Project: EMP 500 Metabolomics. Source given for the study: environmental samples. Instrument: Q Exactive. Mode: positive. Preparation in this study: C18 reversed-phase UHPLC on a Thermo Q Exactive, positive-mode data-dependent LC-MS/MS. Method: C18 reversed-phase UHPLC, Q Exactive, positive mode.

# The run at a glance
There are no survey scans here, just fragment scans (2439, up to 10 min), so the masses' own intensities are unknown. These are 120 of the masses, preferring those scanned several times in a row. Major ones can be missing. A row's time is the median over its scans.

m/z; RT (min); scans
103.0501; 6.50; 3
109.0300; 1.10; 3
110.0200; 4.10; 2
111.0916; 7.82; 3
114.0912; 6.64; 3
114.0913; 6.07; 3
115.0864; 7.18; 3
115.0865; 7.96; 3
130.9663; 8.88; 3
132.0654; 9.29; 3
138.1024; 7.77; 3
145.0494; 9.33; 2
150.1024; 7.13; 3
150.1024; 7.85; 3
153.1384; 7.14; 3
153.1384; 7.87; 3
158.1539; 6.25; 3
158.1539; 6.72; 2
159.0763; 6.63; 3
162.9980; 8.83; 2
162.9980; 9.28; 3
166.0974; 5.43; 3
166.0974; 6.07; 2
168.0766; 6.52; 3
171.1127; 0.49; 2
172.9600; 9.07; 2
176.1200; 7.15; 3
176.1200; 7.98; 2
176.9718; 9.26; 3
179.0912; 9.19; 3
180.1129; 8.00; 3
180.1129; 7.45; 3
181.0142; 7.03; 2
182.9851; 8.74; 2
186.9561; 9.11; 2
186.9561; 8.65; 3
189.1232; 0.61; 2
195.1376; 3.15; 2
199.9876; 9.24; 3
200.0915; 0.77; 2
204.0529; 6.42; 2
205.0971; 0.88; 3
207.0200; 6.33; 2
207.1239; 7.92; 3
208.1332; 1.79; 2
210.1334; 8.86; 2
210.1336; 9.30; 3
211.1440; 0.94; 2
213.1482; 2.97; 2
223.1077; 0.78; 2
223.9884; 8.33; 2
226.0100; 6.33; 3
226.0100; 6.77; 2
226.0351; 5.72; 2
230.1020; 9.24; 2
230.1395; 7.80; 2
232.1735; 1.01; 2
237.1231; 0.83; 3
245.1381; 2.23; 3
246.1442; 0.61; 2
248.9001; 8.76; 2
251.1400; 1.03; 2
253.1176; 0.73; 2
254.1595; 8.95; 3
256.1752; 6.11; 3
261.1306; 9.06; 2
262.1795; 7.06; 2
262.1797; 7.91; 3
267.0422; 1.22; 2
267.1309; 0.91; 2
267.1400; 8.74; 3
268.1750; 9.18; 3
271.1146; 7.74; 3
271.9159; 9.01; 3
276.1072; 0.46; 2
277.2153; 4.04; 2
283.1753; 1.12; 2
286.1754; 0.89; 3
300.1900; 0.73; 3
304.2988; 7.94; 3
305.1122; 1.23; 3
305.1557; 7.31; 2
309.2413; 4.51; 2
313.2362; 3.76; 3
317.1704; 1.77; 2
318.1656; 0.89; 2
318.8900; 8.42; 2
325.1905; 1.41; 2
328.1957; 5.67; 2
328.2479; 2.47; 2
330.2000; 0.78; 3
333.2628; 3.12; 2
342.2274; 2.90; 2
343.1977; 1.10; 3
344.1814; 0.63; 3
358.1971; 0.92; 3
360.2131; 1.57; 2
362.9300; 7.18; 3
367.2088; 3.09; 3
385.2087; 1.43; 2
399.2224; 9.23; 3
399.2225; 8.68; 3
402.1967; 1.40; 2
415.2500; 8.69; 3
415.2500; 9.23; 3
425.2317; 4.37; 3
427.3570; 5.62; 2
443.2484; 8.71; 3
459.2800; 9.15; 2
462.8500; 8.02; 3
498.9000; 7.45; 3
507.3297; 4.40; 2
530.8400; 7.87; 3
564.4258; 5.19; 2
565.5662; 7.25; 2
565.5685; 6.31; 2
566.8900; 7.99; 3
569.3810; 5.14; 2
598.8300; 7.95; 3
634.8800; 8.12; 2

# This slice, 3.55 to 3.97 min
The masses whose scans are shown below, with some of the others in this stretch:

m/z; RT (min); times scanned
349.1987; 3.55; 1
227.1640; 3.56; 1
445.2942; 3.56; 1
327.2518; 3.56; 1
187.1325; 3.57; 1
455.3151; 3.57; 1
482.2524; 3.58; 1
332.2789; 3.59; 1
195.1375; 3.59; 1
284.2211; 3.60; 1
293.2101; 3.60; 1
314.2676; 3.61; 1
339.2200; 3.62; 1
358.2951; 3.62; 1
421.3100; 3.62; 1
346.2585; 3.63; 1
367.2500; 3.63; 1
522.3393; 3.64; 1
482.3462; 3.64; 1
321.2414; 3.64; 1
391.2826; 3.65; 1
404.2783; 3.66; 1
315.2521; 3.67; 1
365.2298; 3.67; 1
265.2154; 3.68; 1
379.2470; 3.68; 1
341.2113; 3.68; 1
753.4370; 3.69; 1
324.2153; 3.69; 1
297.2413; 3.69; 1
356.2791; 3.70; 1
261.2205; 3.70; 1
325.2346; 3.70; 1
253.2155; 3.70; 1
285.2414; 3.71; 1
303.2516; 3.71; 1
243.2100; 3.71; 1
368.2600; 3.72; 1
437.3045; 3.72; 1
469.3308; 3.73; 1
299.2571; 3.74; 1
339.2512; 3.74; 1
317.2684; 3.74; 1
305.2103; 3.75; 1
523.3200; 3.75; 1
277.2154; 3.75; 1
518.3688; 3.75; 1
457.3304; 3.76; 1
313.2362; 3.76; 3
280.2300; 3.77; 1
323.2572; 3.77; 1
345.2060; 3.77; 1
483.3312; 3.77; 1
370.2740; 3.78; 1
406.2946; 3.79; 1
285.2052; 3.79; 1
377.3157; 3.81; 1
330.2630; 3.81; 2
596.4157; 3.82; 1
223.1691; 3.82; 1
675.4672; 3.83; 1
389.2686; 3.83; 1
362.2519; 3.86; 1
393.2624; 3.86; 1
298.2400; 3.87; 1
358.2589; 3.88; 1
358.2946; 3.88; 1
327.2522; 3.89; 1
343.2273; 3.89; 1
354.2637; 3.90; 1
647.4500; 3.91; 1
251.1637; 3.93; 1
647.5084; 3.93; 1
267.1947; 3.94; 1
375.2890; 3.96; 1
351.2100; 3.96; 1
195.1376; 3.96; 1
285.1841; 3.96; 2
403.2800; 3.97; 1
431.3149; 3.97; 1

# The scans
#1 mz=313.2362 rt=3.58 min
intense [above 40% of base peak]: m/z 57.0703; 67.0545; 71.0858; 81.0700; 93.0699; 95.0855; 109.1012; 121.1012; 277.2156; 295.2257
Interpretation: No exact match. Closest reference: FA 18:2;O3 ([M+H-H2O]+ 311.2217), shifted by +2.0157 (+H2). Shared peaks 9, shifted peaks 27. Ion formula C18H33O4+. Reads as two more hydrogens (a reduced form). The formula is firmer than the structure.
Assigned peaks:
57.0703: C4H9+
67.0545: C5H7+
71.0858: C5H11+
81.0700: C6H9+
93.0699: C7H9+
95.0855: C7H11+
109.1012: C8H13+
121.1012: C9H13+ loss of C9H20O4
277.2156: C18H29O2+ loss of 2 H2O
295.2257: C18H31O3+ loss of H2O

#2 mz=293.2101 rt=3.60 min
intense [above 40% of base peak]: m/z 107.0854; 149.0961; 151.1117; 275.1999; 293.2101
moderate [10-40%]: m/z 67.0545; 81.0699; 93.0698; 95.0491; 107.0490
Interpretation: Composition C18H29O3+; not identified further.
Assigned peaks:
67.0545: C5H7+
81.0699: C6H9+
93.0698: C7H9+
95.0491: C6H7O+ loss of C12H22O2
107.0490: C7H7O+ loss of C11H22O2
107.0854: C8H11+ loss of C10H18O3
149.0961: C10H13O+ loss of C8H16O2
151.1117: C10H15O+ loss of C8H14O2
275.1999: C18H27O2+ loss of H2O
293.2101: C18H29O3+ (precursor)

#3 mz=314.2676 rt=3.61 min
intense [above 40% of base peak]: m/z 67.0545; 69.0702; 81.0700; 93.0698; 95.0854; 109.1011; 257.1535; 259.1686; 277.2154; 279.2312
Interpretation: Composition C18H36NO3+; not identified further.
Assigned peaks:
67.0545: C5H7+
69.0702: C5H9+
81.0700: C6H9+
93.0698: C7H9+
95.0854: C7H11+
109.1011: C8H13+
279.2312: C18H31O2+ loss of H2O + NH3

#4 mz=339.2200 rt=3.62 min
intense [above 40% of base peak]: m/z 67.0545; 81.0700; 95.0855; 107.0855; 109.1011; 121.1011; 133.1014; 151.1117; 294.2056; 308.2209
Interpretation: Small ions: 133.1014 C10H13+, 121.1011 C9H13+, 109.1011 C8H13+, 107.0855 C8H11+, 95.0855 C7H11+, 81.0700 C6H9+, 67.0545 C5H7+.

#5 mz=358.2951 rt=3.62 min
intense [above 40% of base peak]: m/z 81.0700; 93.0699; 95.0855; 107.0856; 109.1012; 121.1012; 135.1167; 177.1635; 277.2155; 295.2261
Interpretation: Ion C20H40NO4+, likely [M+NH4]+ of C20H36O4; structure open.
Assigned peaks:
81.0700: C6H9+
93.0699: C7H9+
95.0855: C7H11+
107.0856: C8H11+
109.1012: C8H13+
121.1012: C9H13+
135.1167: C10H15+
177.1635: C13H21+
277.2155: C18H29O2+
295.2261: C18H31O3+

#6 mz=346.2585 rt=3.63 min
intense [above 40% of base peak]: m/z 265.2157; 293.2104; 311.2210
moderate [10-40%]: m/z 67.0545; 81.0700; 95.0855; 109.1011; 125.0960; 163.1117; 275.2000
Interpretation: Ion C18H36NO5+, likely [M+NH4]+ of C18H32O5; structure open. Likely class: Fatty Acyls.
Assigned peaks:
67.0545: C5H7+
81.0700: C6H9+
95.0855: C7H11+
109.1011: C8H13+
125.0960: C8H13O+
163.1117: C11H15O+
265.2157: C17H29O2+
275.2000: C18H27O2+
293.2104: C18H29O3+ loss of 2 H2O + NH3
311.2210: C18H31O4+ loss of H2O + NH3

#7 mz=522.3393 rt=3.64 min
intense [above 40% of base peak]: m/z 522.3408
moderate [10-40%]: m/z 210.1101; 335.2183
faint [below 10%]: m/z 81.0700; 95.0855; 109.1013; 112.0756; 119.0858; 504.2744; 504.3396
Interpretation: Small ions: 119.0858 C9H11+, 109.1013 C8H13+, 95.0855 C7H11+, 81.0700 C6H9+.

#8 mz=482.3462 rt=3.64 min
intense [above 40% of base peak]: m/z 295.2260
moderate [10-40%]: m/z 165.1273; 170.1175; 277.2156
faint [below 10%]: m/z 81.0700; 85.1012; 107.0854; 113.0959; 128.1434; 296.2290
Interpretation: Formula candidates: C27H48NO6+, score 0.70. Under C27H48NO6+: fragment formulas: 295.2260 C18H31O3+, 277.2156 C18H29O2+, 170.1175 C9H16NO2+, 165.1273 C11H17O+, 128.1434 C8H18N+, 113.0959 C7H13O+, 107.0854 C8H11+, 85.1012 C6H13+, 81.0700 C6H9+.

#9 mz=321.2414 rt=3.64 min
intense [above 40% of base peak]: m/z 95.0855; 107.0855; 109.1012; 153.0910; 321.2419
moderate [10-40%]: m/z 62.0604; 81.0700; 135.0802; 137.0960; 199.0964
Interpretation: Composition C20H33O3+; not identified further.
Assigned peaks:
81.0700: C6H9+
95.0855: C7H11+
107.0855: C8H11+
109.1012: C8H13+
135.0802: C9H11O+ loss of C11H22O2
137.0960: C9H13O+ loss of C11H20O2
153.0910: C9H13O2+ loss of C11H20O
321.2419: C20H33O3+ (precursor)

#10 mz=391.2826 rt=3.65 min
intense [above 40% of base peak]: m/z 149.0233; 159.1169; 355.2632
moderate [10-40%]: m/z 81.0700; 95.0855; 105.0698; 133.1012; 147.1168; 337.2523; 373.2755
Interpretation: Composition C24H39O4+; not identified further. Likely class: Steroids and steroid derivatives.
Assigned peaks:
81.0700: C6H9+
95.0855: C7H11+
105.0698: C8H9+
133.1012: C10H13+
147.1168: C11H15+
149.0233: C8H5O3+
159.1169: C12H15+
337.2523: C24H33O+ loss of 3 H2O
355.2632: C24H35O2+ loss of 2 H2O
373.2755: C24H37O3+ loss of H2O

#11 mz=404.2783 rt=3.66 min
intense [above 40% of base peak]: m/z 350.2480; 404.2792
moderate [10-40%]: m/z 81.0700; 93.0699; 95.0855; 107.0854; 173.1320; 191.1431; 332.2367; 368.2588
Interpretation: Ion C24H38NO4+, likely [M+H]+ of C24H37NO4; structure open.
Assigned peaks:
81.0700: C6H9+
93.0699: C7H9+
95.0855: C7H11+
107.0854: C8H11+
173.1320: C13H17+
191.1431: C13H19O+
332.2367: C24H30N+
350.2480: C24H32NO+ loss of 3 H2O
368.2588: C24H34NO2+ loss of 2 H2O
404.2792: C24H38NO4+ (precursor)

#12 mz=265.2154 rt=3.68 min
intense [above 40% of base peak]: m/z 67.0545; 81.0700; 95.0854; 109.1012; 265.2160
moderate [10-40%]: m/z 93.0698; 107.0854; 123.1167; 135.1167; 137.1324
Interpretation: Composition C17H29O2+; not identified further.
Assigned peaks:
67.0545: C5H7+ loss of C12H22O2
81.0700: C6H9+ loss of C11H20O2
93.0698: C7H9+ loss of C10H20O2
95.0854: C7H11+ loss of C10H18O2
107.0854: C8H11+ loss of C9H18O2
109.1012: C8H13+ loss of C9H16O2
123.1167: C9H15+ loss of C8H14O2
135.1167: C10H15+ loss of C7H14O2
137.1324: C10H17+ loss of C7H12O2
265.2160: C17H29O2+ (precursor)

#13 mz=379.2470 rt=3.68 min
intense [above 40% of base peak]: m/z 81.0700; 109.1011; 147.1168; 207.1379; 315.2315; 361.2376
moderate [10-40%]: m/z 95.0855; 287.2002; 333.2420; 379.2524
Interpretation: Composition C22H35O5+; not identified further.
Assigned peaks:
81.0700: C6H9+
95.0855: C7H11+
109.1011: C8H13+
147.1168: C11H15+
207.1379: C13H19O2+ loss of C9H16O3
287.2002: C19H27O2+ loss of C3H8O3
315.2315: C21H31O2+ loss of CH2O2 + H2O
333.2420: C21H33O3+ loss of CH2O2
361.2376: C22H33O4+ loss of H2O

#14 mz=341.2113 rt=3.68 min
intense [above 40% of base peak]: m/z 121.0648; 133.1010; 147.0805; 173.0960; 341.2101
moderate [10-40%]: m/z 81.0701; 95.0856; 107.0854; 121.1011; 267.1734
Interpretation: Composition C22H29O3+; not identified further. Likely class: Steroids and steroid derivatives.
Ranked candidates for C22H30O4 [M+H-H2O]+:
0.09 Bendigole A, CC(C(=O)O)C1CCC2C3CCC4=CC(=O)C=CC4(C)C3CC(O)C12C
0.05 9alpha-hydroxy-3-oxo-23,24-bisnorchola-1,4-dien-22-oate, CC(C(=O)O)C1CCC2C3CCC4=CC(=O)C=CC4(C)C3(O)CCC12C
0.03 CC(C(=O)O)C1CCC2C3CC(O)C4=CC(=O)C=CC4(C)C3CCC12C
0.83 none of these
Assigned peaks:
81.0701: C6H9+
95.0856: C7H11+
107.0854: C8H11+
121.0648: C8H9O+
121.1011: C9H13+
133.1010: C10H13+
147.0805: C10H11O+ loss of C12H18O2
173.0960: C12H13O+ loss of C10H16O2
267.1734: C19H23O+ loss of C3H6O2
341.2101: C22H29O3+ (precursor)

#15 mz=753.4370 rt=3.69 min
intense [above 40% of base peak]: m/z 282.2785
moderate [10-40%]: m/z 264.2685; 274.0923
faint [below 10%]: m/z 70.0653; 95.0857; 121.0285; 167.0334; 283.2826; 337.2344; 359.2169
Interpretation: Tentatively CCCCCCCCCCCCCC=CC(O)C(N)COC1OC(CO)C(O)C(OC2(C(=O)O)CC(O)C(NC(C)=O)C(C(O)C(O)CO)O2)C1O or a related isomer (C35H64N2O15, [M+H]+). Likely class: Sphingolipids.
Ranked candidates for C35H64N2O15 [M+H]+:
0.30 CCCCCCCCCCCCCC=CC(O)C(N)COC1OC(CO)C(O)C(OC2(C(=O)O)CC(O)C(NC(C)=O)C(C(O)C(O)CO)O2)C1O
0.24 CCCCCCCCCCCCCC=CC(O)C(N)COC1OC(COC2(C(=O)O)CC(O)C(NC(C)=O)C(C(O)C(O)CO)O2)C(O)C(O)C1O
0.46 none of these
Assigned peaks:
70.0653: C4H8N+
95.0857: C7H11+
121.0285: C7H5O2+
167.0334: C8H7O4+
264.2685: C18H34N+
274.0923: C11H16NO7+
282.2785: C18H36NO+
337.2344: C15H33N2O6+
359.2169: C17H31N2O6+

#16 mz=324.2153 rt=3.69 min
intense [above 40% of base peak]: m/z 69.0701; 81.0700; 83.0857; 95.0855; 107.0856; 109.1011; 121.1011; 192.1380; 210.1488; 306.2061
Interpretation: Ion C18H30NO4+, likely [M+H]+ of C18H29NO4; structure open.
Ranked candidates for C18H29NO4 [M+H]+:
0.06 10-nitrooctadeca-9,12,15-trienoic acid, CCC=CCC=CCC(=CCCCCCCCC(=O)O)[N+](=O)[O-]
0.05 12-nitrooctadeca-6,9,12-trienoic acid, CCCCCC=C(CC=CCC=CCCCCC(=O)O)[N+](=O)[O-]
0.03 16-nitrooctadeca-9,12,15-trienoic acid, CCC(=CCC=CCC=CCCCCCCCC(=O)O)[N+](=O)[O-]
0.86 none of these
Assigned peaks:
69.0701: C5H9+
81.0700: C6H9+
83.0857: C6H11+
95.0855: C7H11+
107.0856: C8H11+
109.1011: C8H13+
121.1011: C9H13+
192.1380: C12H18NO+ loss of C6H12O3
210.1488: C12H20NO2+ loss of C6H10O2
306.2061: C18H28NO3+ loss of H2O

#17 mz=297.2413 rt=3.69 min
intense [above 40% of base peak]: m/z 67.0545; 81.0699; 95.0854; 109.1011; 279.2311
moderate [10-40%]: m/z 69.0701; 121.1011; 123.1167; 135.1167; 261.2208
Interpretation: Composition C18H33O3+; not identified further.
Assigned peaks:
67.0545: C5H7+
69.0701: C5H9+
81.0699: C6H9+
95.0854: C7H11+
109.1011: C8H13+ loss of C10H20O3
121.1011: C9H13+ loss of C9H20O3
123.1167: C9H15+ loss of C9H18O3
135.1167: C10H15+ loss of C8H18O3
261.2208: C18H29O+ loss of 2 H2O
279.2311: C18H31O2+ loss of H2O

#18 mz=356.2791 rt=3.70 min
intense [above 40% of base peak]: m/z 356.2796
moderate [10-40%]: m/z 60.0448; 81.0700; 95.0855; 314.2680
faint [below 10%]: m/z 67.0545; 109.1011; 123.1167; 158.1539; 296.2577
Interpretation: Ion C20H38NO4+, likely [M+H]+ of C20H37NO4; structure open.
Assigned peaks:
60.0448: C2H6NO+
67.0545: C5H7+
81.0700: C6H9+
95.0855: C7H11+
109.1011: C8H13+
123.1167: C9H15+
158.1539: C9H20NO+ loss of C11H18O3
296.2577: C18H34NO2+ loss of C2H4O2
314.2680: C18H36NO3+ loss of C2H2O
356.2796: C20H38NO4+ (precursor)

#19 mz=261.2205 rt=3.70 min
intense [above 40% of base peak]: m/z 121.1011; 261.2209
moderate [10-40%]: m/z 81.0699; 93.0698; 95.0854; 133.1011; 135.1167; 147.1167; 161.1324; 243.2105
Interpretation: Composition C18H29O+; not identified further.
Assigned peaks:
81.0699: C6H9+ loss of C12H20O
93.0698: C7H9+ loss of C11H20O
95.0854: C7H11+ loss of C11H18O
121.1011: C9H13+ loss of C9H16O
133.1011: C10H13+ loss of C8H16O
135.1167: C10H15+ loss of C8H14O
147.1167: C11H15+ loss of C7H14O
161.1324: C12H17+ loss of C6H12O
243.2105: C18H27+ loss of H2O
261.2209: C18H29O+ (precursor)

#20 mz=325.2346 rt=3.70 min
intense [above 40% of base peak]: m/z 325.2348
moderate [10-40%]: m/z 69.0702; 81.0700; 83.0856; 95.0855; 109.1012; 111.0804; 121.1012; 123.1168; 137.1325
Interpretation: Small ions: 123.1168 C9H15+, 121.1012 C9H13+, 109.1012 C8H13+, 95.0855 C7H11+, 83.0856 C6H11+, 81.0700 C6H9+, 69.0702 C5H9+.

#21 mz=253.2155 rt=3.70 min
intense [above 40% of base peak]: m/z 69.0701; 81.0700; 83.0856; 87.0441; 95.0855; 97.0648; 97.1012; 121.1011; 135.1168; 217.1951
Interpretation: Composition C16H29O2+; not identified further.
Assigned peaks:
69.0701: C5H9+ loss of C11H20O2
81.0700: C6H9+ loss of C10H20O2
83.0856: C6H11+ loss of C10H18O2
87.0441: C4H7O2+ loss of C12H22
95.0855: C7H11+ loss of C9H18O2
97.0648: C6H9O+ loss of C10H20O
97.1012: C7H13+ loss of C9H16O2
121.1011: C9H13+ loss of C7H16O2
135.1168: C10H15+ loss of C6H14O2
217.1951: C16H25+ loss of 2 H2O

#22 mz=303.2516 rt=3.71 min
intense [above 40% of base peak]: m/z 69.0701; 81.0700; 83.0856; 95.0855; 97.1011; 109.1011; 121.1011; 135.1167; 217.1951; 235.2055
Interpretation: Ion C17H35O4+, likely [M+H]+ of C17H34O4; structure open. Likely class: Fatty Acyls.
Ranked candidates for C17H34O4 [M+H]+:
0.28 methyl 10,16-dihydroxyhexadecanoate, COC(=O)CCCCCCCCC(O)CCCCCCO
0.14 methyl 9,16-dihydroxyhexadecanoate, COC(=O)CCCCCCCC(O)CCCCCCCO
0.04 methyl 7,16-dihydroxyhexadecanoate, COC(=O)CCCCCC(O)CCCCCCCCCO
0.03 methyl 8,16-dihydroxyhexadecanoate, COC(=O)CCCCCCC(O)CCCCCCCCO
0.51 none of these
Assigned peaks:
69.0701: C5H9+
81.0700: C6H9+
83.0856: C6H11+
95.0855: C7H11+
97.1011: C7H13+
109.1011: C8H13+
121.1011: C9H13+
135.1167: C10H15+
217.1951: C16H25+
235.2055: C16H27O+

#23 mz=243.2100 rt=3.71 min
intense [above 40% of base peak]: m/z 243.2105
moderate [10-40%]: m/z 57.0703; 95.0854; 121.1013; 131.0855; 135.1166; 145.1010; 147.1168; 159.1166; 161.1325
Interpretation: Composition C18H27+; not identified further.
Assigned peaks:
57.0703: C4H9+ loss of C14H18
95.0854: C7H11+ loss of C11H16
121.1013: C9H13+ loss of C9H14
131.0855: C10H11+ loss of C8H16
135.1166: C10H15+ loss of C8H12
145.1010: C11H13+ loss of C7H14
147.1168: C11H15+ loss of C7H12
159.1166: C12H15+ loss of C6H12
161.1325: C12H17+ loss of C6H10
243.2105: C18H27+ (precursor)

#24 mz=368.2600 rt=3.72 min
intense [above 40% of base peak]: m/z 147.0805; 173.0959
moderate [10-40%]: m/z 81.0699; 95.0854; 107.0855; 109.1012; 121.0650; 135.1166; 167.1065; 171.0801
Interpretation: Elutes with scan 11, and the two masses fit one molecule, C24H37NO4, as [M+H]+ there and [M+H-2H2O]+ here. Without that clue: Formula candidates: C21H38NO2S+, score 0.90. If right, neutral C21H37NO2S, [M+H]+. Under C21H38NO2S+: fragments: 173.0959 C12H13O+, 171.0801 C12H11O+, 167.1065 C10H15O2+, 147.0805 C10H11O+, 135.1166 C10H15+, 121.0650 C8H9O+, 109.1012 C8H13+, 107.0855 C8H11+, 95.0854 C7H11+, 81.0699 C6H9+.

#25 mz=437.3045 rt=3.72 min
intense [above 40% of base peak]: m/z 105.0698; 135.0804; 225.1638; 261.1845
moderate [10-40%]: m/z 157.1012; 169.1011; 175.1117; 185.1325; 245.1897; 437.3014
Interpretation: Composition C29H41O3+; not identified further.
Assigned peaks:
105.0698: C8H9+
135.0804: C9H11O+
157.1012: C12H13+
169.1011: C13H13+
175.1117: C12H15O+
185.1325: C14H17+
225.1638: C17H21+
245.1897: C17H25O+ loss of C12H16O2
261.1845: C17H25O2+ loss of C12H16O
437.3014: C29H41O3+ (precursor)

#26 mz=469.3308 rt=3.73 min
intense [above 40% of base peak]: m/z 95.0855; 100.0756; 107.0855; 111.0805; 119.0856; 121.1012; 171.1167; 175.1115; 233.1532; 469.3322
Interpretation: Composition C30H45O4+; not identified further.
Assigned peaks:
95.0855: C7H11+
107.0855: C8H11+
111.0805: C7H11O+
119.0856: C9H11+
121.1012: C9H13+
171.1167: C13H15+
175.1115: C12H15O+
233.1532: C15H21O2+
469.3322: C30H45O4+ (precursor)

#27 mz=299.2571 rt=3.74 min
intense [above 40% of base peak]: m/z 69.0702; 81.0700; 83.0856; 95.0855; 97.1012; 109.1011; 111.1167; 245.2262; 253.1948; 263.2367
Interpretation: Composition C18H35O3+; not identified further.
Assigned peaks:
69.0702: C5H9+
81.0700: C6H9+
83.0856: C6H11+
95.0855: C7H11+
97.1012: C7H13+
109.1011: C8H13+ loss of C10H22O3
111.1167: C8H15+ loss of C10H20O3
245.2262: C18H29+ loss of 3 H2O
263.2367: C18H31O+ loss of 2 H2O

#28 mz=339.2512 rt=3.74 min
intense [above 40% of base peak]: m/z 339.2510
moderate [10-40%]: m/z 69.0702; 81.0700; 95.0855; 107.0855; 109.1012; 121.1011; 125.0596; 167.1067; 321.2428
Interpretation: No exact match. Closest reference: FA 18:1;O2 ([M+H-H2O]+ 297.2424), shifted by +42.0106 (+C2H2O). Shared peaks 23, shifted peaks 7. Ion formula C20H35O4+. Treat the relationship as a lead only.
Assigned peaks:
69.0702: C5H9+
81.0700: C6H9+
95.0855: C7H11+
107.0855: C8H11+
109.1012: C8H13+
121.1011: C9H13+
125.0596: C7H9O2+
167.1067: C10H15O2+ loss of C10H20O2
321.2428: C20H33O3+ loss of H2O
339.2510: C20H35O4+ (precursor)

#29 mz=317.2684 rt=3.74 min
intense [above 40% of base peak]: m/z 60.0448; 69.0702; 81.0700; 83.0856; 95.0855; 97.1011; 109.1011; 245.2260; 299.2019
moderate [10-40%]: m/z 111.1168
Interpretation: Composition C18H37O4+; not identified further. Likely class: Fatty Acyls.
Assigned peaks:
69.0702: C5H9+
81.0700: C6H9+
83.0856: C6H11+
95.0855: C7H11+
97.1011: C7H13+
109.1011: C8H13+
111.1168: C8H15+
245.2260: C18H29+

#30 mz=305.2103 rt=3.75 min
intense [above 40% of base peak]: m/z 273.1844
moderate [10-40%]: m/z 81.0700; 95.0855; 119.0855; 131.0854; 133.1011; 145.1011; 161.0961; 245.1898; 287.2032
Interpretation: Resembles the [M+H-2H2O]+ spectrum of Butaprost (CCCC1(C(O)CC=CC2C(O)CC(=O)C2CCCCCCC(=O)OC)CCC1, m/z 373.2737); the precursor differs by -C5H8. (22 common, 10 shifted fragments) Ion formula C19H29O3+. The formula is firmer than the structure.
Assigned peaks:
81.0700: C6H9+
95.0855: C7H11+
119.0855: C9H11+ loss of C10H18O3
131.0854: C10H11+ loss of C9H18O3
133.1011: C10H13+ loss of C9H16O3
145.1011: C11H13+ loss of C8H16O3
161.0961: C11H13O+ loss of C8H16O2
245.1898: C17H25O+ loss of C2H4O2
273.1844: C18H25O2+ loss of CH4O

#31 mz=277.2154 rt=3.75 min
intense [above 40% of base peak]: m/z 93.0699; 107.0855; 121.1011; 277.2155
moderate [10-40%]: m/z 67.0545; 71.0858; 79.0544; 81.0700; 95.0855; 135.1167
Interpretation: Composition C18H29O2+; not identified further.
Assigned peaks:
67.0545: C5H7+
71.0858: C5H11+
79.0544: C6H7+ loss of C12H22O2
81.0700: C6H9+ loss of C12H20O2
93.0699: C7H9+ loss of C11H20O2
95.0855: C7H11+ loss of C11H18O2
107.0855: C8H11+ loss of C10H18O2
121.1011: C9H13+ loss of C9H16O2
135.1167: C10H15+ loss of C8H14O2
277.2155: C18H29O2+ (precursor)

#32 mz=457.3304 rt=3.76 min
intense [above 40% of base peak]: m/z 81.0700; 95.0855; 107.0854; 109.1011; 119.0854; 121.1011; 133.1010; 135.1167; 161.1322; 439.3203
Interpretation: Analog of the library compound (CC(=CCCC(C)C1CCC2(C)C3=CCC4C(C)(C)C(=O)CCC4(C)C3CCC12C)C(=O)O); mass difference +1.9793, +O -CH2. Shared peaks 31, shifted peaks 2. Formula C29H44O4, [M+H]+. Treat the relationship as a lead only.
Assigned peaks:
81.0700: C6H9+
95.0855: C7H11+
107.0854: C8H11+
109.1011: C8H13+
119.0854: C9H11+
121.1011: C9H13+
133.1010: C10H13+
135.1167: C10H15+
161.1322: C12H17+
439.3203: C29H43O3+ loss of H2O

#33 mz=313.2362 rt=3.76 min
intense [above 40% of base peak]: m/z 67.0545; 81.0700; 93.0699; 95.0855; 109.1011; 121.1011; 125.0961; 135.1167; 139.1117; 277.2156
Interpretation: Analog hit: FA 18:2;O3 | [M+H-H2O]+ | delta +2.0157 | +H2. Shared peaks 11, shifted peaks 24. Ion formula C18H33O4+. Suggests two more hydrogens (a reduced form). The scaffold is a hypothesis.
Assigned peaks:
67.0545: C5H7+
81.0700: C6H9+
93.0699: C7H9+
95.0855: C7H11+
109.1011: C8H13+
121.1011: C9H13+ loss of C9H20O4
125.0961: C8H13O+ loss of C10H20O3
135.1167: C10H15+ loss of C8H18O4
139.1117: C9H15O+ loss of C9H18O3
277.2156: C18H29O2+ loss of 2 H2O

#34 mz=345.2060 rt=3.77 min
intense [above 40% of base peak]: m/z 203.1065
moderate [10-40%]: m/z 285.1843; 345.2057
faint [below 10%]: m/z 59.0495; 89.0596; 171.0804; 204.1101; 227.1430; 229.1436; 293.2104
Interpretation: Composition C21H29O4+; not identified further. Likely class: Prenol lipids.
Assigned peaks:
59.0495: C3H7O+
171.0804: C12H11O+ loss of C9H18O3
203.1065: C13H15O2+ loss of C8H14O2
227.1430: C16H19O+ loss of C5H10O3
229.1436: C12H21O4+ loss of C9H8
285.1843: C19H25O2+ loss of C2H4O2
345.2057: C21H29O4+ (precursor)

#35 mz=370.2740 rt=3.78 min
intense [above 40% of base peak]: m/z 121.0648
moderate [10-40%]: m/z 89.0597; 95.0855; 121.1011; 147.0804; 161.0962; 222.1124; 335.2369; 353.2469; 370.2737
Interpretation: Ion C24H36NO2+, likely [M+H]+ of C24H35NO2; structure open.
Ranked candidates for C24H35NO2 [M+H]+:
0.19 CC(CCC(N)=O)C1CCC2C3CCC4=CC(=O)C=CC4(C)C3CCC12C (in silico)
0.81 none of these
Assigned peaks:
95.0855: C7H11+
121.0648: C8H9O+
121.1011: C9H13+
147.0804: C10H11O+
161.0962: C11H13O+
335.2369: C24H31O+ loss of H2O + NH3
353.2469: C24H33O2+ loss of NH3
370.2737: C24H36NO2+ (precursor)

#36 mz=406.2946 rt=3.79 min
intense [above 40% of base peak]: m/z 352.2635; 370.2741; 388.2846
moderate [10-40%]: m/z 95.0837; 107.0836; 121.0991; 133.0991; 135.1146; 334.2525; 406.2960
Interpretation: Composition C24H40NO4+; not identified further. This ion alone may not settle the call.
Assigned peaks:
334.2525: C24H32N+
352.2635: C24H34NO+ loss of 3 H2O
370.2741: C24H36NO2+ loss of 2 H2O
388.2846: C24H38NO3+ loss of H2O
406.2960: C24H40NO4+ (precursor)

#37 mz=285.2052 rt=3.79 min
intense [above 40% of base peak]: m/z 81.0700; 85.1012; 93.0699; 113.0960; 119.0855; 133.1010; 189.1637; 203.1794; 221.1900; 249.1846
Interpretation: Composition C16H29O4+; not identified further.
Assigned peaks:
81.0700: C6H9+
85.1012: C6H13+
93.0699: C7H9+ loss of C9H20O4
113.0960: C7H13O+ loss of C9H16O3
119.0855: C9H11+
133.1010: C10H13+
189.1637: C14H21+
203.1794: C15H23+
221.1900: C15H25O+ loss of CH2O2 + H2O
249.1846: C16H25O2+ loss of 2 H2O

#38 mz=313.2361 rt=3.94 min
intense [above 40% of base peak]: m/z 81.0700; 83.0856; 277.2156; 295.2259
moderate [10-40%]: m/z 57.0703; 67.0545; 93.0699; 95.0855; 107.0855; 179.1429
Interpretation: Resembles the [M+H-H2O]+ spectrum of FA 18:2;O3 (m/z 311.2217); the precursor differs by +H2. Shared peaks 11, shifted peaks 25. Ion formula C18H33O4+. Reads as two more hydrogens (a reduced form). The formula is firmer than the structure.
Assigned peaks:
57.0703: C4H9+
67.0545: C5H7+
81.0700: C6H9+
83.0856: C6H11+
93.0699: C7H9+
95.0855: C7H11+
107.0855: C8H11+
179.1429: C12H19O+ loss of C6H14O3
277.2156: C18H29O2+ loss of 2 H2O
295.2259: C18H31O3+ loss of H2O

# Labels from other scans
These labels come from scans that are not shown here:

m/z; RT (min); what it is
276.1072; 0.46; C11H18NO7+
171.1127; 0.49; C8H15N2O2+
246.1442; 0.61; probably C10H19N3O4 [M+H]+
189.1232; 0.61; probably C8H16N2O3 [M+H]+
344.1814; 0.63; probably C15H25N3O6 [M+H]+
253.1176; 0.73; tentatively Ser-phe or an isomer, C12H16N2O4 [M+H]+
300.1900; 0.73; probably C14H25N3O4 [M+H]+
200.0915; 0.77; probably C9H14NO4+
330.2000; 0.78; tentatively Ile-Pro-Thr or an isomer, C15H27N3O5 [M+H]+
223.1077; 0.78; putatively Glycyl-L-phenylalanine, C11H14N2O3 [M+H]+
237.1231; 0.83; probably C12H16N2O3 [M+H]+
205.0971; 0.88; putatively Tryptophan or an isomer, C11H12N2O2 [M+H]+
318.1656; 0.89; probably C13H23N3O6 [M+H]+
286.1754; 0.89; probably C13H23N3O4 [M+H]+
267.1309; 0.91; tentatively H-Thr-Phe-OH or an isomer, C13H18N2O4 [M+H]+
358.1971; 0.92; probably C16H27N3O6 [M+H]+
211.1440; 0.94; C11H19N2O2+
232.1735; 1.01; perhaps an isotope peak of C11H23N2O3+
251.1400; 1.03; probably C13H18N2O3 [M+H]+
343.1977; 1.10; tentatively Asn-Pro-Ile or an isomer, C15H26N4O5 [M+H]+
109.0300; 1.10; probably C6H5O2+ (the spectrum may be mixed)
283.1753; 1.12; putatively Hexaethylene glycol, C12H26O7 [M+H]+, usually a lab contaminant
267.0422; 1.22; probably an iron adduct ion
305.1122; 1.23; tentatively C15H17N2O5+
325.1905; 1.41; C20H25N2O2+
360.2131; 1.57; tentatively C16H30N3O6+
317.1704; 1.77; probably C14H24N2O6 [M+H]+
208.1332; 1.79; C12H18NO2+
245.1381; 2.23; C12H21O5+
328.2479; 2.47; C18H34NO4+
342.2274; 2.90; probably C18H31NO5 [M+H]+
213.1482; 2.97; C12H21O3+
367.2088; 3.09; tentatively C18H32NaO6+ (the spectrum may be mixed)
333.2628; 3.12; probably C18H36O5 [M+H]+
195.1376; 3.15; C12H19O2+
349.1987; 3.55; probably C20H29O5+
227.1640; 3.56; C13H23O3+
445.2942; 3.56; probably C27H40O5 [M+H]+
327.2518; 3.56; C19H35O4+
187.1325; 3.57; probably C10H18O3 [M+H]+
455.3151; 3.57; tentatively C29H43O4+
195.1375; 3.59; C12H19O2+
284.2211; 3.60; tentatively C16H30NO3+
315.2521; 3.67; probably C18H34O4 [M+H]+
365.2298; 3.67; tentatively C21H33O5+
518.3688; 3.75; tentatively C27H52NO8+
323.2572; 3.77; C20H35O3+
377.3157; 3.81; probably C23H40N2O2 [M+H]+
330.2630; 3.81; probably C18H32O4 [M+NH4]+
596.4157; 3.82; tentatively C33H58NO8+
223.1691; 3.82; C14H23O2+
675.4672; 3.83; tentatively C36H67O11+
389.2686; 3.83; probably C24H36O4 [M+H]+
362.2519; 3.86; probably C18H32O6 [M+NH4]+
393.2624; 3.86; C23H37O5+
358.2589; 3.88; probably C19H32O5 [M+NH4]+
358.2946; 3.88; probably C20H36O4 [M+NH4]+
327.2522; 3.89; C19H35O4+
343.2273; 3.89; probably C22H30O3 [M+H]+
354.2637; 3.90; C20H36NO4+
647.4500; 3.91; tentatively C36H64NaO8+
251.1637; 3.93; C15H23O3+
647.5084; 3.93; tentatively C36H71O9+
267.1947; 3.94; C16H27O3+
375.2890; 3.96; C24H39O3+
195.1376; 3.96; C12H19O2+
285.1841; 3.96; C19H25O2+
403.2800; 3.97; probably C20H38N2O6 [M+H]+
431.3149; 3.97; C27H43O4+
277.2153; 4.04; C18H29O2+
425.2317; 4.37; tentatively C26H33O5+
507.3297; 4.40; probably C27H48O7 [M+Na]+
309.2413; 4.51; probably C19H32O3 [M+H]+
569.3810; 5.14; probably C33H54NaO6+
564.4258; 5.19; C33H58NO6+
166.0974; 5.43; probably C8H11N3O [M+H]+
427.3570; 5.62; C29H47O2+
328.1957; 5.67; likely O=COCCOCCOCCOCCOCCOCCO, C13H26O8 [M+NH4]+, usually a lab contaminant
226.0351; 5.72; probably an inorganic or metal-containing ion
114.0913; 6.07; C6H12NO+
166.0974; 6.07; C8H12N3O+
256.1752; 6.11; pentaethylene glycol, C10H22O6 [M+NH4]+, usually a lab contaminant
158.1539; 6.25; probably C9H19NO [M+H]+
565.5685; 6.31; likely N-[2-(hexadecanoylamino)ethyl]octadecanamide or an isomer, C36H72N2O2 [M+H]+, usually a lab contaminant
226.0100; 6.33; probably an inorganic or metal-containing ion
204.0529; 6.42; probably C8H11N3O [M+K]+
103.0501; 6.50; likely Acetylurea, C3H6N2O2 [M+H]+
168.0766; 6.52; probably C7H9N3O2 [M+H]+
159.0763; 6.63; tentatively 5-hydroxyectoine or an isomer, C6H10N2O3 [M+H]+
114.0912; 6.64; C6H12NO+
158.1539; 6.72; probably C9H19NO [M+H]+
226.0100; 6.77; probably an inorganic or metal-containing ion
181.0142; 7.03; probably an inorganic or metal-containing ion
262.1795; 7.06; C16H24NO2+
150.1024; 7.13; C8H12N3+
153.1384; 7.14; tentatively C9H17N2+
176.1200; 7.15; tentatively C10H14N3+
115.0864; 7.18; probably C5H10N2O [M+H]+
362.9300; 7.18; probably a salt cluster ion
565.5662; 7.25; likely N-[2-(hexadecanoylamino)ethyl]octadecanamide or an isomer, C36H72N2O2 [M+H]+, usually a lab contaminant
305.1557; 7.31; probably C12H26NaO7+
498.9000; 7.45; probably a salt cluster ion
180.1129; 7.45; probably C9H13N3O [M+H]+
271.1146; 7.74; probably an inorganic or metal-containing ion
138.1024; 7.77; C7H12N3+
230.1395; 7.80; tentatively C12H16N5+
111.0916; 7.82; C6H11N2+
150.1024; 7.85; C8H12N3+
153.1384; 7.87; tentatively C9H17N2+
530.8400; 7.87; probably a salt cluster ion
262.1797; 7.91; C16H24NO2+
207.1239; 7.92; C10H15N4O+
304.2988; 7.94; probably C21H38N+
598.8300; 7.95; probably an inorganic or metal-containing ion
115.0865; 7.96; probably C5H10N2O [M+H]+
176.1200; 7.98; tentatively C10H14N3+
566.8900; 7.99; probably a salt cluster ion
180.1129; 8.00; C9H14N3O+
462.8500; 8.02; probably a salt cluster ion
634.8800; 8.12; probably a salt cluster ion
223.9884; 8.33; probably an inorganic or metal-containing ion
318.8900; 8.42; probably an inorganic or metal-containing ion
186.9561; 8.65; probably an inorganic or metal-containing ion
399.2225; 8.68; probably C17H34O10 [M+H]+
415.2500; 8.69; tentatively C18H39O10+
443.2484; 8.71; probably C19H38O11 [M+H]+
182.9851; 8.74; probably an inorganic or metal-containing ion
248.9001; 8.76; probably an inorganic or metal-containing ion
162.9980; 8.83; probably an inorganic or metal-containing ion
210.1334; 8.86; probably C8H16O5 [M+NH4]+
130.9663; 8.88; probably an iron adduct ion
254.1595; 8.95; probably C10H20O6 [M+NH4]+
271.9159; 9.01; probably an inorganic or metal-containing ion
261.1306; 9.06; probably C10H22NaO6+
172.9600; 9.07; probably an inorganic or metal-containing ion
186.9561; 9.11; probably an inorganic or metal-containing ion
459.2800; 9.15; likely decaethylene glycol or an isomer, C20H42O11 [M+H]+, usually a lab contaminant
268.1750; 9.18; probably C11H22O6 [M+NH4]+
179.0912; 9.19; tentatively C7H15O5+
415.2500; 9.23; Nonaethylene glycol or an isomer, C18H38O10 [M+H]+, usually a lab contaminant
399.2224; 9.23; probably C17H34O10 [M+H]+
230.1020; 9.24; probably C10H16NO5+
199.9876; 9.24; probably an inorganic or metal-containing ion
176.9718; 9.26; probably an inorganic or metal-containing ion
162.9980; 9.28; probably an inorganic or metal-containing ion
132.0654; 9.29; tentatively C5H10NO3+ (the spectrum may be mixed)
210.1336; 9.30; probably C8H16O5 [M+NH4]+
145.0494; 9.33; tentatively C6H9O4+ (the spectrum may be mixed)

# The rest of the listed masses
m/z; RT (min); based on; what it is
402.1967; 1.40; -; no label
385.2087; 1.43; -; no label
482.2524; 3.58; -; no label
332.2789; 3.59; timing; probably [M+NH4]+ of the molecule that gives 315.2521 (C18H34O4)
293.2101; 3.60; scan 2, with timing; probably [M+H-2H2O]+ of the molecule that gives 346.2585 (C18H32O5)
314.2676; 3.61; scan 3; C18H36NO3+
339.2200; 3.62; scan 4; no label
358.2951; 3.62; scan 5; probably C20H36O4 [M+NH4]+
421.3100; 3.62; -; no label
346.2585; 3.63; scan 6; probably C18H32O5 [M+NH4]+
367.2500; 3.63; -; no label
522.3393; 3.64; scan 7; no label
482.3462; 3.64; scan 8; no label
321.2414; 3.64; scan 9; C20H33O3+
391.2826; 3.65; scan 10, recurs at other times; C24H39O4+ (perhaps background, or a peak's tail)
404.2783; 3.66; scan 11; probably C24H37NO4 [M+H]+
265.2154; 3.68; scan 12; C17H29O2+
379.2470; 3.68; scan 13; C22H35O5+
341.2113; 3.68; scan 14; C22H29O3+
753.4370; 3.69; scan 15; tentatively CCCCCCCCCCCCCC=CC(O)C(N)COC1OC(CO)C(O)C(OC2(C(=O)O)CC(O)C(NC(C)=O)C(C(O)C(O)CO)O2)C1O or an isomer, C35H64N2O15 [M+H]+
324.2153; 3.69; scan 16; probably C18H29NO4 [M+H]+
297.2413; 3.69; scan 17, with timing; probably [M+H-H2O]+ of the molecule that gives 315.2521 (C18H34O4)
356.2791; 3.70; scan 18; probably C20H37NO4 [M+H]+
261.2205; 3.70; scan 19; C18H29O+
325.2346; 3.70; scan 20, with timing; probably [M+Na]+ of the molecule that gives 303.2516 (C17H34O4)
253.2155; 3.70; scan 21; C16H29O2+
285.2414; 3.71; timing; probably [M+H-H2O]+ of the molecule that gives 303.2516 (C17H34O4)
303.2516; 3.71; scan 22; probably C17H34O4 [M+H]+
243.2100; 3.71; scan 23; C18H27+
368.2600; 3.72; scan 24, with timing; probably [M+H-2H2O]+ of the molecule that gives 404.2783 (C24H37NO4)
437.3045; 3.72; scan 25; C29H41O3+
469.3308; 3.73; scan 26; C30H45O4+
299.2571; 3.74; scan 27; C18H35O3+
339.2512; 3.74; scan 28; C20H35O4+
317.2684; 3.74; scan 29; C18H37O4+
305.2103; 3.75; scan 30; C19H29O3+
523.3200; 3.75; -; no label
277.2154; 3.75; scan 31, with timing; probably [M+H-2H2O]+ of the molecule that gives 330.2630 (C18H32O4)
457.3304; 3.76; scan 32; probably C29H44O4 [M+H]+
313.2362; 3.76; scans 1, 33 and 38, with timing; probably [M+H]+ of the molecule that gives 330.2630 (C18H32O4)
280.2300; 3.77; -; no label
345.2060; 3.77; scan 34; C21H29O4+
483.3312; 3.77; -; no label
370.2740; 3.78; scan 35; probably C24H35NO2 [M+H]+
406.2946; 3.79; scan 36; probably C24H40NO4+
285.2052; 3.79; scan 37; C16H29O4+
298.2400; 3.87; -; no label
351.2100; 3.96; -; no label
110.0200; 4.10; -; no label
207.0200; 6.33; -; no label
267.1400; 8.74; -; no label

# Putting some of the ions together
- At 3.63 min, 2 masses probably come from one molecule, C18H32O5: 346.2585 [M+NH4]+ and 293.2101 [M+H-2H2O]+.
- At 3.66 min, 2 masses probably come from one molecule, C24H37NO4: 404.2783 [M+H]+ and 368.2600 [M+H-2H2O]+.
- At 3.67 min, 3 masses probably come from one molecule, C18H34O4: 315.2521 [M+H]+, 332.2789 [M+NH4]+ and 297.2413 [M+H-H2O]+.
- At 3.71 min, 3 masses probably come from one molecule, C17H34O4: 303.2516 [M+H]+, 325.2346 [M+Na]+ and 285.2414 [M+H-H2O]+.
- At 3.81 min, 3 masses probably come from one molecule, C18H32O4: 330.2630 [M+NH4]+, 313.2362 [M+H]+ and 277.2154 [M+H-2H2O]+.